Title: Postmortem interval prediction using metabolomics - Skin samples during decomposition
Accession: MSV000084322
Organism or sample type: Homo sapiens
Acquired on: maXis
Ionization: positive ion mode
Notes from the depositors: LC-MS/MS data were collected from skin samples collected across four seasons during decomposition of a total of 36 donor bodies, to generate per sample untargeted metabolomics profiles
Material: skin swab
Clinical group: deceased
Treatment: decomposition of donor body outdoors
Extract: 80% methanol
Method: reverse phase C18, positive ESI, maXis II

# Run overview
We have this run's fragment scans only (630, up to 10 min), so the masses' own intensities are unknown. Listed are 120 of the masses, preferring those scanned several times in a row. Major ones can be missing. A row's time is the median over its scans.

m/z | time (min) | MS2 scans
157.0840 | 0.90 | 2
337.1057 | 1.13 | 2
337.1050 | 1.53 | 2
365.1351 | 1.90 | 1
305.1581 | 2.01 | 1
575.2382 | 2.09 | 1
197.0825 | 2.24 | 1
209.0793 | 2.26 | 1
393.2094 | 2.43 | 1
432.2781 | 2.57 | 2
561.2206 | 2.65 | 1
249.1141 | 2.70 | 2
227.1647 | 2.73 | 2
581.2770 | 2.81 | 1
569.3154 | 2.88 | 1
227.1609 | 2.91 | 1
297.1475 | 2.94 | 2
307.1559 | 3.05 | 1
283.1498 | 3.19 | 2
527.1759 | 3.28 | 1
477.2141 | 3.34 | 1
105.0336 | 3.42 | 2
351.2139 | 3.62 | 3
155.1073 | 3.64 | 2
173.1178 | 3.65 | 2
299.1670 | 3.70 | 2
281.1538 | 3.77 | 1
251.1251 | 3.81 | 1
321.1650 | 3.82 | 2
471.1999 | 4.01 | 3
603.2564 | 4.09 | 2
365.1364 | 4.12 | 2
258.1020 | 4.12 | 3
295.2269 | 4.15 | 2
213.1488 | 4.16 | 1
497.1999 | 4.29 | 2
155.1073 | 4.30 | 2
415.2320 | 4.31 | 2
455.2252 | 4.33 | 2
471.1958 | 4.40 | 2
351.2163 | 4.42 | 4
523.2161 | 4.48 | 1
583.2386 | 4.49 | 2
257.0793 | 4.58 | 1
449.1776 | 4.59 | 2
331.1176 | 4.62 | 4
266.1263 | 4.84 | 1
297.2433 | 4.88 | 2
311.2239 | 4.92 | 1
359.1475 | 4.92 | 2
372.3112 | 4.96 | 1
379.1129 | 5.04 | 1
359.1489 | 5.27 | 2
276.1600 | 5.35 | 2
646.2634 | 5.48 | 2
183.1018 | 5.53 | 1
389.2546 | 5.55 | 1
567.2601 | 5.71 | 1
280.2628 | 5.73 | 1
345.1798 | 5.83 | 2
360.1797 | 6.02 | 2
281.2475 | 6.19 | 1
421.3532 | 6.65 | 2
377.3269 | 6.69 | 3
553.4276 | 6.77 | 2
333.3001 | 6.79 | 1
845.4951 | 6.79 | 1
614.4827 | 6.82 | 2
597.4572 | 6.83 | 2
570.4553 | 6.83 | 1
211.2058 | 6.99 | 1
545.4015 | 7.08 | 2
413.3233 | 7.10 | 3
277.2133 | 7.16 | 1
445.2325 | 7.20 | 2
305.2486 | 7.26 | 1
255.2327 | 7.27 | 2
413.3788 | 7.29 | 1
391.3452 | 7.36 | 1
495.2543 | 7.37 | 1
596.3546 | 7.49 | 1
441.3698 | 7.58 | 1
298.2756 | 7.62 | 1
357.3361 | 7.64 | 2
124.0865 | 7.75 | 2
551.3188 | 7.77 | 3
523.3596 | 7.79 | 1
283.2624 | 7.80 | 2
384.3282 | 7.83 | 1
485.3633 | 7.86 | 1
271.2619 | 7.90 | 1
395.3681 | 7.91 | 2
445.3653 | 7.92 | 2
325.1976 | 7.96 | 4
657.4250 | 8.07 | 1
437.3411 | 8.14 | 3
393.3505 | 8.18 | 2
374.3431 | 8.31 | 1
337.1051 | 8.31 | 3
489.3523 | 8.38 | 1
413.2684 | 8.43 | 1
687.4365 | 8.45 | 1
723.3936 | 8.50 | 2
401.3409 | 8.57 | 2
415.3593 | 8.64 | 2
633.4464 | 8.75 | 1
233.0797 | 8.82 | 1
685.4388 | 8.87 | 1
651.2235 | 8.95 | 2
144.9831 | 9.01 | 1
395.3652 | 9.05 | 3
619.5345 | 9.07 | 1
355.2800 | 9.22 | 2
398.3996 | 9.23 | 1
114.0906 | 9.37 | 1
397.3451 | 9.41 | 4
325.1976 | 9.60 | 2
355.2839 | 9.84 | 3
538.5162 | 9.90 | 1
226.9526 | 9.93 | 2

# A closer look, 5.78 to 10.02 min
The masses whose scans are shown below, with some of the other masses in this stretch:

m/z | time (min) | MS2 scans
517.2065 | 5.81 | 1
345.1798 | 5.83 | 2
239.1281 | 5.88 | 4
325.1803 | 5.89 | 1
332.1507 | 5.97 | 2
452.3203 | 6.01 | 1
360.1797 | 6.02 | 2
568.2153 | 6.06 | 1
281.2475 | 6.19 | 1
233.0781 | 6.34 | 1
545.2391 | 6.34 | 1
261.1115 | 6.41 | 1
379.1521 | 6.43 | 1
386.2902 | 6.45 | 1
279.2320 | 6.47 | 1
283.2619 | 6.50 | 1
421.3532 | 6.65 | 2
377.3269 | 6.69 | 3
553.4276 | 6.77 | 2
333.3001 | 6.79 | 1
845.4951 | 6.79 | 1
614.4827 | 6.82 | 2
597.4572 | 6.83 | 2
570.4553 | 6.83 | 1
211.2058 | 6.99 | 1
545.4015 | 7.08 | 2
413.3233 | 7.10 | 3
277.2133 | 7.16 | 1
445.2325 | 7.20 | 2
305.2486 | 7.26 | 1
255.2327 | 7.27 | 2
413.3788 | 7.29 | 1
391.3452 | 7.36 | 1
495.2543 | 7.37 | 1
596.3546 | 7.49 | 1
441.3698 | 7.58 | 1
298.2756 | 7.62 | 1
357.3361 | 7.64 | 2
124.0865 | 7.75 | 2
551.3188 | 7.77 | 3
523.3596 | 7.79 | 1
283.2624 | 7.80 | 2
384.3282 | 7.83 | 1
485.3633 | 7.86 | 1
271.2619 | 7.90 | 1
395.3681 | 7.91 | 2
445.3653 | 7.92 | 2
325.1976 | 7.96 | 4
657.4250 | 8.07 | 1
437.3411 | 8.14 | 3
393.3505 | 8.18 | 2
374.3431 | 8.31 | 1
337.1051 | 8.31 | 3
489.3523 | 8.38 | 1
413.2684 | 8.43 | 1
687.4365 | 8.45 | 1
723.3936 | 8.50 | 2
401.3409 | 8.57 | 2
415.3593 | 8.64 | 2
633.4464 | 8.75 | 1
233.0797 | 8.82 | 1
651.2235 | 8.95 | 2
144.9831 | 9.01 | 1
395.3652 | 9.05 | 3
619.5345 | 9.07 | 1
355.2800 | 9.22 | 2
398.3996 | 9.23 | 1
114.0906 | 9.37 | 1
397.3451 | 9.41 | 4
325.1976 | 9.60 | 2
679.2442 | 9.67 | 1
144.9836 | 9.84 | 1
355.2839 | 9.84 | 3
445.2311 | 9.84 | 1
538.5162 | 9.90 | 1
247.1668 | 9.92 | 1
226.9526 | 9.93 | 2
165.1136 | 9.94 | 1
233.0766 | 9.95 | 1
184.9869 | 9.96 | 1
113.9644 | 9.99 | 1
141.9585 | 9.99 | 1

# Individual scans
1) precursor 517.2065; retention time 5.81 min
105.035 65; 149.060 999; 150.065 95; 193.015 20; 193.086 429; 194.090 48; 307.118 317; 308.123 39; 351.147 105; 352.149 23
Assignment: Best ion formula, uncertain: C27H33O10+. Likely class: Benzene and substituted derivatives. A better scan would help confirm this.
Fragment ions:
m/z 351.147 C18H23O7+ (loss of C9H10O3)
m/z 307.118 C16H19O6+
m/z 193.086 C11H13O3+
m/z 149.060 C9H9O2+
m/z 105.035 C7H5O+
Structure candidates for C27H32O10 [M+H]+, most likely first:
O=C(CCCC(=O)OCCOCCOC(=O)c1ccccc1)OCCOCCOC(=O)c1ccccc1 (in silico) (12%)
CC(C)(C(=O)OCCOCCOC(=O)c1ccccc1)C(=O)OCCOCCOC(=O)c1ccccc1 (in silico) (3%)
something else (85%)

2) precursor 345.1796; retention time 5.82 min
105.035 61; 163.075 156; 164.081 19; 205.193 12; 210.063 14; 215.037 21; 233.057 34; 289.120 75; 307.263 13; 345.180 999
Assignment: Best ion formula, uncertain: C19H25N2O4+. A better scan would help confirm this.
Fragment ions:
m/z 345.180 C19H25N2O4+ (precursor)
m/z 289.120 C15H17N2O4+ (loss of C4H8)
m/z 233.057 C11H9N2O4+ (loss of C8H16)
m/z 163.075 C10H11O2+ (loss of C9H14N2O2)
m/z 105.035 C7H5O+

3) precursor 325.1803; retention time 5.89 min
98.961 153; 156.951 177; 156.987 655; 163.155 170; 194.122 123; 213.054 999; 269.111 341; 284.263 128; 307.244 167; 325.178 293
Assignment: Best ion formula, uncertain: C14H30O6P+. A better scan would help confirm this. Some main peaks are unassigned, so the spectrum may be mixed.

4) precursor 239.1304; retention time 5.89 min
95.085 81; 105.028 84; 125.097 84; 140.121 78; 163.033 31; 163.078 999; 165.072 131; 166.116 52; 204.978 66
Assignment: Candidate ion formulas, none certain: C10H23O4S+, score 0.13.

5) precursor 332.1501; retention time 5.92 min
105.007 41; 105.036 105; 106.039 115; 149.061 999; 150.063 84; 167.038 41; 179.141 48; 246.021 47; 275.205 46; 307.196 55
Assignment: Best structure, with high confidence: Diethylene glycol dibenzoate, O=C(OCCOCCOC(=O)c1ccccc1)c1ccccc1 (C18H18O5, [M+NH4]+). Likely class: Benzene and substituted derivatives. A better scan would help confirm this.
Fragment ions:
m/z 179.141 C12H19O+ (loss of C6H3NO4)
m/z 149.061 C9H9O2+ (*CCOC(=O)c1ccccc1)
Structure candidates for C18H18O5 [M+NH4]+, most likely first:
Diethylene glycol dibenzoate, O=C(OCCOCCOC(=O)c1ccccc1)c1ccccc1 (90%)
something else (10%)

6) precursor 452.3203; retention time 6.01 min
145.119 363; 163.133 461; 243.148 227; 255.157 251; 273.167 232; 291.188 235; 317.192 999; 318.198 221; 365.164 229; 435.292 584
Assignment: Best ion formula, uncertain: C22H46NO8+. Another ion of the same compound would help confirm this. Some main peaks are unassigned, so the spectrum may be mixed.

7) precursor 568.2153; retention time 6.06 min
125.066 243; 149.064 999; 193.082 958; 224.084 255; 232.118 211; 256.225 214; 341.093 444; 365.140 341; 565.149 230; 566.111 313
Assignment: Composition C30H34NO10+; not identified further. A better scan would help confirm this.

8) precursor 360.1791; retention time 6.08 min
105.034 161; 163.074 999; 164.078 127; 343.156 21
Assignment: Tentatively Di(propylene glycol) dibenzoate, CC(COCC(C)OC(=O)c1ccccc1)OC(=O)c1ccccc1 (C20H22O5, [M+NH4]+). Likely class: Benzene and substituted derivatives.
Fragment ions:
m/z 163.074 C10H11O2+ (loss of C10H15NO3)
m/z 105.034 C7H5O+
Structure candidates for C20H22O5 [M+NH4]+, most likely first:
Di(propylene glycol) dibenzoate, CC(COCC(C)OC(=O)c1ccccc1)OC(=O)c1ccccc1 (63%)
2-(2-benzoyloxypropoxy)propyl benzoate, CC(COC(=O)c1ccccc1)OCC(C)OC(=O)c1ccccc1 (14%)
2-(1-benzoyloxypropan-2-yloxy)propyl benzoate, CC(COC(=O)c1ccccc1)OC(C)COC(=O)c1ccccc1 (6%)
3-(3-benzoyloxypropoxy)propyl benzoate, O=C(OCCCOCCCOC(=O)c1ccccc1)c1ccccc1 (4%)
something else (13%)

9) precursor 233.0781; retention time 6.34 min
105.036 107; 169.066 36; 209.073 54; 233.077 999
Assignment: Composition C11H14NaO4+; not identified further. Another ion of the same compound would help confirm this.

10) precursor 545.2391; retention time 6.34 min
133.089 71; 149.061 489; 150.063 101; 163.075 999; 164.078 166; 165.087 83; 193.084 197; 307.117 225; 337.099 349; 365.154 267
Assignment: Best ion formula, uncertain: C29H37O10+. Another ion of the same compound would help confirm this.
Fragment ions:
m/z 365.154 C26H21O2+
m/z 307.117 C16H19O6+
m/z 163.075 C10H11O2+
m/z 149.061 C9H9O2+

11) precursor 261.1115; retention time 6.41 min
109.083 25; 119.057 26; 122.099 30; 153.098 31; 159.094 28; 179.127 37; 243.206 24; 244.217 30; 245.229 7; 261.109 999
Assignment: Composition C13H18NaO4+; not identified further. Another ion of the same compound would help confirm this.

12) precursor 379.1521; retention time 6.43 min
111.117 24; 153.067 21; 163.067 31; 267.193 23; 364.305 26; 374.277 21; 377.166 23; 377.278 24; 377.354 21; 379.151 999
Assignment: Best ion formula, uncertain: C21H24NaO5+. Another ion of the same compound would help confirm this.

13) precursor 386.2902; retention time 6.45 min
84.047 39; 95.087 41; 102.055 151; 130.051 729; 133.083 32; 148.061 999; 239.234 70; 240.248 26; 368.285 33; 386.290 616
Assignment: Likely N-Palmitoyl glutamic acid, CCCCCCCCCCCCCCCC(=O)NC(CCC(=O)O)C(=O)O or a close isomer (C21H39NO5, [M+H]+). Likely class: Carboxylic acids and derivatives.
Fragment ions:
m/z 386.290 C21H40NO5+ (precursor)
m/z 148.061 C5H10NO4+
m/z 130.051 C5H8NO3+
m/z 102.055 C4H8NO2+
m/z 95.087 C7H11+

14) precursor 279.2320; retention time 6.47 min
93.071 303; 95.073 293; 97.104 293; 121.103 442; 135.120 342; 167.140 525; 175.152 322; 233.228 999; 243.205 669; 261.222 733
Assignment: Losses from the precursor: H2O to 261.222, CH2O2 to 233.228. Low-mass fragments fit 121.103 C9H13+, 93.071 C7H9+.

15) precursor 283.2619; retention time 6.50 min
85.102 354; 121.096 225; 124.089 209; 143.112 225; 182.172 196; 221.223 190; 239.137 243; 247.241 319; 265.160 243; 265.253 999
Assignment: Composition C18H35O2+; not identified further. Some main peaks are unassigned, so the spectrum may be mixed.

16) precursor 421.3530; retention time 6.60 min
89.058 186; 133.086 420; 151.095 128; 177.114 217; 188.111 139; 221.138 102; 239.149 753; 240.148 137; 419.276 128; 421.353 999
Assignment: Ion C23H49O6+, likely [M+H]+ of C23H48O6; structure open. Likely class: Organooxygen compounds.
Fragment ions:
m/z 421.353 C23H49O6+ (precursor)
m/z 239.149 C10H23O6+ (loss of C13H26)
m/z 151.095 C6H15O4+
Structure candidates for C23H48O6 [M+H]+, most likely first:
2-[2-[2-[2-(2-tridecoxyethoxy)ethoxy]ethoxy]ethoxy]ethanol, CCCCCCCCCCCCCOCCOCCOCCOCCOCCO (37%)
CCCCCCCOCCOCCOCCOCCOCCOCCCCCC (10%)
CCCCCCCCOCCOCCOCCOCCOCCOCCCCC (5%)
CCCCCCCC(CCCCC)OCCOCCOCCOCCOCCO (5%)
CCCCCCCCC(CCCC)OCCOCCOCCOCCOCCO (3%)
something else (40%)

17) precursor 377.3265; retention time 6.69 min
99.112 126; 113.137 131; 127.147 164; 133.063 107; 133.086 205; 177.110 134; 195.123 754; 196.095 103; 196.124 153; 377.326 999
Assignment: Ion C21H45O5+, likely [M+H]+ of C21H44O5; structure open. Likely class: Organooxygen compounds.
Fragment ions:
m/z 377.326 C21H45O5+ (precursor)
m/z 195.123 C8H19O5+ (loss of C13H26)
m/z 127.147 C9H19+
Structure candidates for C21H44O5 [M+H]+, most likely first:
2-[2-[2-(2-tridecoxyethoxy)ethoxy]ethoxy]ethanol, CCCCCCCCCCCCCOCCOCCOCCOCCO (38%)
1-[2-[2-[2-(2-pentoxyethoxy)ethoxy]ethoxy]ethoxy]octane, CCCCCCCCOCCOCCOCCOCCOCCCCC (8%)
1-[2-[2-[2-(2-hexoxyethoxy)ethoxy]ethoxy]ethoxy]heptane, CCCCCCCOCCOCCOCCOCCOCCCCCC (8%)
2-[2-[2-(2-tridecan-6-yloxyethoxy)ethoxy]ethoxy]ethanol, CCCCCCCC(CCCCC)OCCOCCOCCOCCO (4%)
2-[2-[2-(2-tridecan-7-yloxyethoxy)ethoxy]ethoxy]ethanol, CCCCCCC(CCCCCC)OCCOCCOCCOCCO (3%)
something else (39%)

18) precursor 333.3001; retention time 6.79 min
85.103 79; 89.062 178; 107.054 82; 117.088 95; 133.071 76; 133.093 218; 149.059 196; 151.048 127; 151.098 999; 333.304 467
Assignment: Best ion formula, uncertain: C19H41O4+. Likely class: Organooxygen compounds.
Fragment ions:
m/z 333.304 C19H41O4+ (precursor)
m/z 151.098 C6H15O4+ (loss of C13H26)
m/z 85.103 C6H13+
Structure candidates for C19H40O4 [M+H]+, most likely first:
2-[2-(2-tridecoxyethoxy)ethoxy]ethanol, CCCCCCCCCCCCCOCCOCCOCCO (44%)
something else (56%)

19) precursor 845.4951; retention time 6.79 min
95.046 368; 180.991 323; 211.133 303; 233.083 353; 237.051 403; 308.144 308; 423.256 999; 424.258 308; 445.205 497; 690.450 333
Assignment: Best ion formula, uncertain: C40H79O14P2+. Another ion of the same compound would help confirm this.
Fragment ions:
m/z 237.051 C8H14O6P+
m/z 233.083 C13H13O4+
m/z 211.133 C12H19O3+
m/z 180.991 C4H6O6P+

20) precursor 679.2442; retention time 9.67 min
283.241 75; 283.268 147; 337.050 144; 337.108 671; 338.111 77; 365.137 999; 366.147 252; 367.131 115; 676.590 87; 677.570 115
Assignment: Best ion formula, uncertain: C35H35N8O5S+.
Structure candidates for C35H34N8O5S [M+H]+, most likely first:
[C-]#[N+]C(=Cc1cc2c(s1)-c1ccc(N(C)CCOC(=O)NCc3ccc(COc4nc(N)nc5nc[nH]c45)cc3)cc1C2(C)C)C(=O)OC (29%)
COC(=O)C(C#N)=Cc1cc2c(s1)-c1ccc(N(C)CCOC(=O)NCc3ccc(COc4nc(N)nc5nc[nH]c45)cc3)cc1C2(C)C (9%)
something else (62%)

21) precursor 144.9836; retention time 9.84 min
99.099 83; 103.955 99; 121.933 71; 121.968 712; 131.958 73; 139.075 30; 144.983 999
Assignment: Composition C5H2N2NaS+; not identified further. A better scan would help confirm this.

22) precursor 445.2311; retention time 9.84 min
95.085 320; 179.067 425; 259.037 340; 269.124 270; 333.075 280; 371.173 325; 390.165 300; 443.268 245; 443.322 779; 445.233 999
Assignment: Best ion formula, uncertain: C20H39NaO7P+. A better scan would help confirm this.

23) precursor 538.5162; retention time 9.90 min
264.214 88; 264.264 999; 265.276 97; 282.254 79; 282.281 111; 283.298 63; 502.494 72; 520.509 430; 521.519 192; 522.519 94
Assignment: A weak lead: Cer 34:1;O2, C34H67NO3, [M+H]+. Some main peaks are unassigned, so the spectrum may be mixed.

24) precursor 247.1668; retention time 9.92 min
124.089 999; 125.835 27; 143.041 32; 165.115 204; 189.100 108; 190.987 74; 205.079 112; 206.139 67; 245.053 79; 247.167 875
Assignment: Best ion formula, uncertain: C12H19N6+. A better scan would help confirm this.
Fragment ions:
m/z 247.167 C12H19N6+ (precursor)
m/z 206.139 C10H16N5+ (loss of C2H3N)
m/z 165.115 C8H13N4+ (loss of C4H6N2)
m/z 124.089 C6H10N3+ (loss of C6H9N3)

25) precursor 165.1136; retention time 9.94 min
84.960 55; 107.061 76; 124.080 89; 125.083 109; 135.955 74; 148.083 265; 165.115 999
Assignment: Best ion formula, uncertain: C8H13N4+. A better scan would help confirm this.

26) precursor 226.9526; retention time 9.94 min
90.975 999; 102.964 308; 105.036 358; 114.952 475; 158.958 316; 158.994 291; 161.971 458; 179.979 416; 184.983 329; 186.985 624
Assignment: Reads as salt cluster ion. A better scan would help confirm this.

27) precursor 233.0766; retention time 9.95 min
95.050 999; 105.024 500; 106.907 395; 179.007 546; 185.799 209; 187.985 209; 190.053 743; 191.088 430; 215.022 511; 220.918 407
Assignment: Best ion formula, uncertain: C11H14NaO4+. Another ion of the same compound would help confirm this.

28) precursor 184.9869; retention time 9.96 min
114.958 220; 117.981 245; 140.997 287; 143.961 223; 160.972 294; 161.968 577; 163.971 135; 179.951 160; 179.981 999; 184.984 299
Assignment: Reads as inorganic or metal-containing ion.

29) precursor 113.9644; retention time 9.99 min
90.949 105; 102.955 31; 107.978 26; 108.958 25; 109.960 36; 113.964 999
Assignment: Probably not a sample metabolite as such: iron adduct ion, FeC2H4NO+. A better scan would help confirm this.

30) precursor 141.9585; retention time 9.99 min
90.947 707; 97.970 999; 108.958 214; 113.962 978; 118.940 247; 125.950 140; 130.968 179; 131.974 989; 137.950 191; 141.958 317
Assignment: Reads as inorganic or metal-containing ion.

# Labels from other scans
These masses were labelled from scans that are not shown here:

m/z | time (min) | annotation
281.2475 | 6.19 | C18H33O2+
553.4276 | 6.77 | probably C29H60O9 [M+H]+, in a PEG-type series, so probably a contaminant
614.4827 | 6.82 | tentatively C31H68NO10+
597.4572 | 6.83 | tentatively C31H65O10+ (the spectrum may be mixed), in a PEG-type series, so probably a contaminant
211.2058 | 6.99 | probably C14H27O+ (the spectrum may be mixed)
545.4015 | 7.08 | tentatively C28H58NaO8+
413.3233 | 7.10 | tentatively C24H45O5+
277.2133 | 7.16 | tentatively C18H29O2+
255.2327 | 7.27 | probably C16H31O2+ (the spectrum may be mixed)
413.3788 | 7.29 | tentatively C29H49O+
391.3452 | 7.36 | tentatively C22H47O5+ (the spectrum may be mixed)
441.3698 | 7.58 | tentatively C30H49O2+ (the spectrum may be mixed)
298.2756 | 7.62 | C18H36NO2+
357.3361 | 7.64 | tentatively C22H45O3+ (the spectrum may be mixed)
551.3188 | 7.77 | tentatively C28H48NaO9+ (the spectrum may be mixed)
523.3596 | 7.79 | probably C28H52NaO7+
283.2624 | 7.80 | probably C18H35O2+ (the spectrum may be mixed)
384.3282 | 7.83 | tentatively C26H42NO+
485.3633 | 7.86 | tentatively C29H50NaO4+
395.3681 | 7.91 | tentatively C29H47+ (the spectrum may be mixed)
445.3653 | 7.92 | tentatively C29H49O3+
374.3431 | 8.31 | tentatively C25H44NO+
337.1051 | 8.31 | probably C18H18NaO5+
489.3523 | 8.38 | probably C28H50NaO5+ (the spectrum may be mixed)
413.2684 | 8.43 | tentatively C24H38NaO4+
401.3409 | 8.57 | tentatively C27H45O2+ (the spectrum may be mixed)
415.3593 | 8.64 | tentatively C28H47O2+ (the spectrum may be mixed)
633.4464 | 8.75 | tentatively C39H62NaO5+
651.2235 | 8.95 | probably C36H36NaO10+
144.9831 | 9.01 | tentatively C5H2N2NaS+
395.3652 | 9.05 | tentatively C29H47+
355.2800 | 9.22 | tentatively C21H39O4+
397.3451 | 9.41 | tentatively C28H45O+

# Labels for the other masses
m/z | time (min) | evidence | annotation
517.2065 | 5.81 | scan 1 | tentatively C27H33O10+
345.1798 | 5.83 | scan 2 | tentatively C19H25N2O4+
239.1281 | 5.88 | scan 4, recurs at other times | not assigned (perhaps background, or a peak's tail)
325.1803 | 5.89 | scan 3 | tentatively C14H30O6P+ (the spectrum may be mixed)
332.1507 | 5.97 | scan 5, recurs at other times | likely Diethylene glycol dibenzoate, C18H18O5 [M+NH4]+, usually a lab contaminant (perhaps background, or a peak's tail)
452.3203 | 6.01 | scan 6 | tentatively C22H46NO8+ (the spectrum may be mixed)
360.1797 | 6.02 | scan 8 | tentatively Di(propylene glycol) dibenzoate, C20H22O5 [M+NH4]+, usually a lab contaminant
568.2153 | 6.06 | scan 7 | probably C30H34NO10+
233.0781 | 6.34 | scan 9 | probably C11H14NaO4+
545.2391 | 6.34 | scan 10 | tentatively C29H37O10+
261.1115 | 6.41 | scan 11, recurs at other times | probably C13H18NaO4+ (perhaps background, or a peak's tail)
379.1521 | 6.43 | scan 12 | tentatively C21H24NaO5+
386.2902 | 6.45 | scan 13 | likely N-Palmitoyl glutamic acid or an isomer, C21H39NO5 [M+H]+
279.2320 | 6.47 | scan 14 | not assigned
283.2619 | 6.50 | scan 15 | probably C18H35O2+ (the spectrum may be mixed)
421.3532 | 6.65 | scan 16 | probably C23H48O6 [M+H]+, in a PEG-type series, so probably a contaminant
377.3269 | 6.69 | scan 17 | probably C21H44O5 [M+H]+, in a PEG-type series, so probably a contaminant
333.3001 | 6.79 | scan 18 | tentatively C19H41O4+, in a PEG-type series, so probably a contaminant
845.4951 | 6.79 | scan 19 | tentatively C40H79O14P2+
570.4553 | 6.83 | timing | probably [M+NH4]+ of the molecule that gives 553.4276 (C29H60O9), in a PEG-type series, so probably a contaminant
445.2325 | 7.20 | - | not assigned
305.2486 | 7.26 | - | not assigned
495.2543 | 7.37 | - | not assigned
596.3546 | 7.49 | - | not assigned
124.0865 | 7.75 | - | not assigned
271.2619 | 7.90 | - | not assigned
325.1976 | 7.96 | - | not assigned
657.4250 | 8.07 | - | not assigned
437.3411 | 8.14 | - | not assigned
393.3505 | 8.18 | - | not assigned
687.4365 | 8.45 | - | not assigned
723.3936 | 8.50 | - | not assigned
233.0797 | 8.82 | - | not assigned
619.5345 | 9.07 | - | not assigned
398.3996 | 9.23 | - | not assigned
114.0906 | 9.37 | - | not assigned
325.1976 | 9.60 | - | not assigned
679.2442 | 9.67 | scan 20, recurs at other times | tentatively C35H35N8O5S+ (perhaps background, or a peak's tail)
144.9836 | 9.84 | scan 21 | probably C5H2N2NaS+
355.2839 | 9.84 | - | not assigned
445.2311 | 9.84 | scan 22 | tentatively C20H39NaO7P+
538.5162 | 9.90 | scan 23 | tentatively Cer 34:1;O2, C34H67NO3 [M+H]+ (the spectrum may be mixed)
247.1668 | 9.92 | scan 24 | tentatively C12H19N6+
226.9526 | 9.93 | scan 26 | probably a salt cluster ion
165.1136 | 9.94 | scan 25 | tentatively C8H13N4+
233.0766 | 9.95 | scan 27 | tentatively C11H14NaO4+
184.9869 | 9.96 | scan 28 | probably an inorganic or metal-containing ion
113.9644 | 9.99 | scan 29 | probably an iron adduct ion
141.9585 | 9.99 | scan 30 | probably an inorganic or metal-containing ion

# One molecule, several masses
- At 6.77 min, 2 masses probably come from one molecule, C29H60O9, in a PEG-type series, so probably a contaminant: 553.4276 [M+H]+ and 570.4553 [M+NH4]+.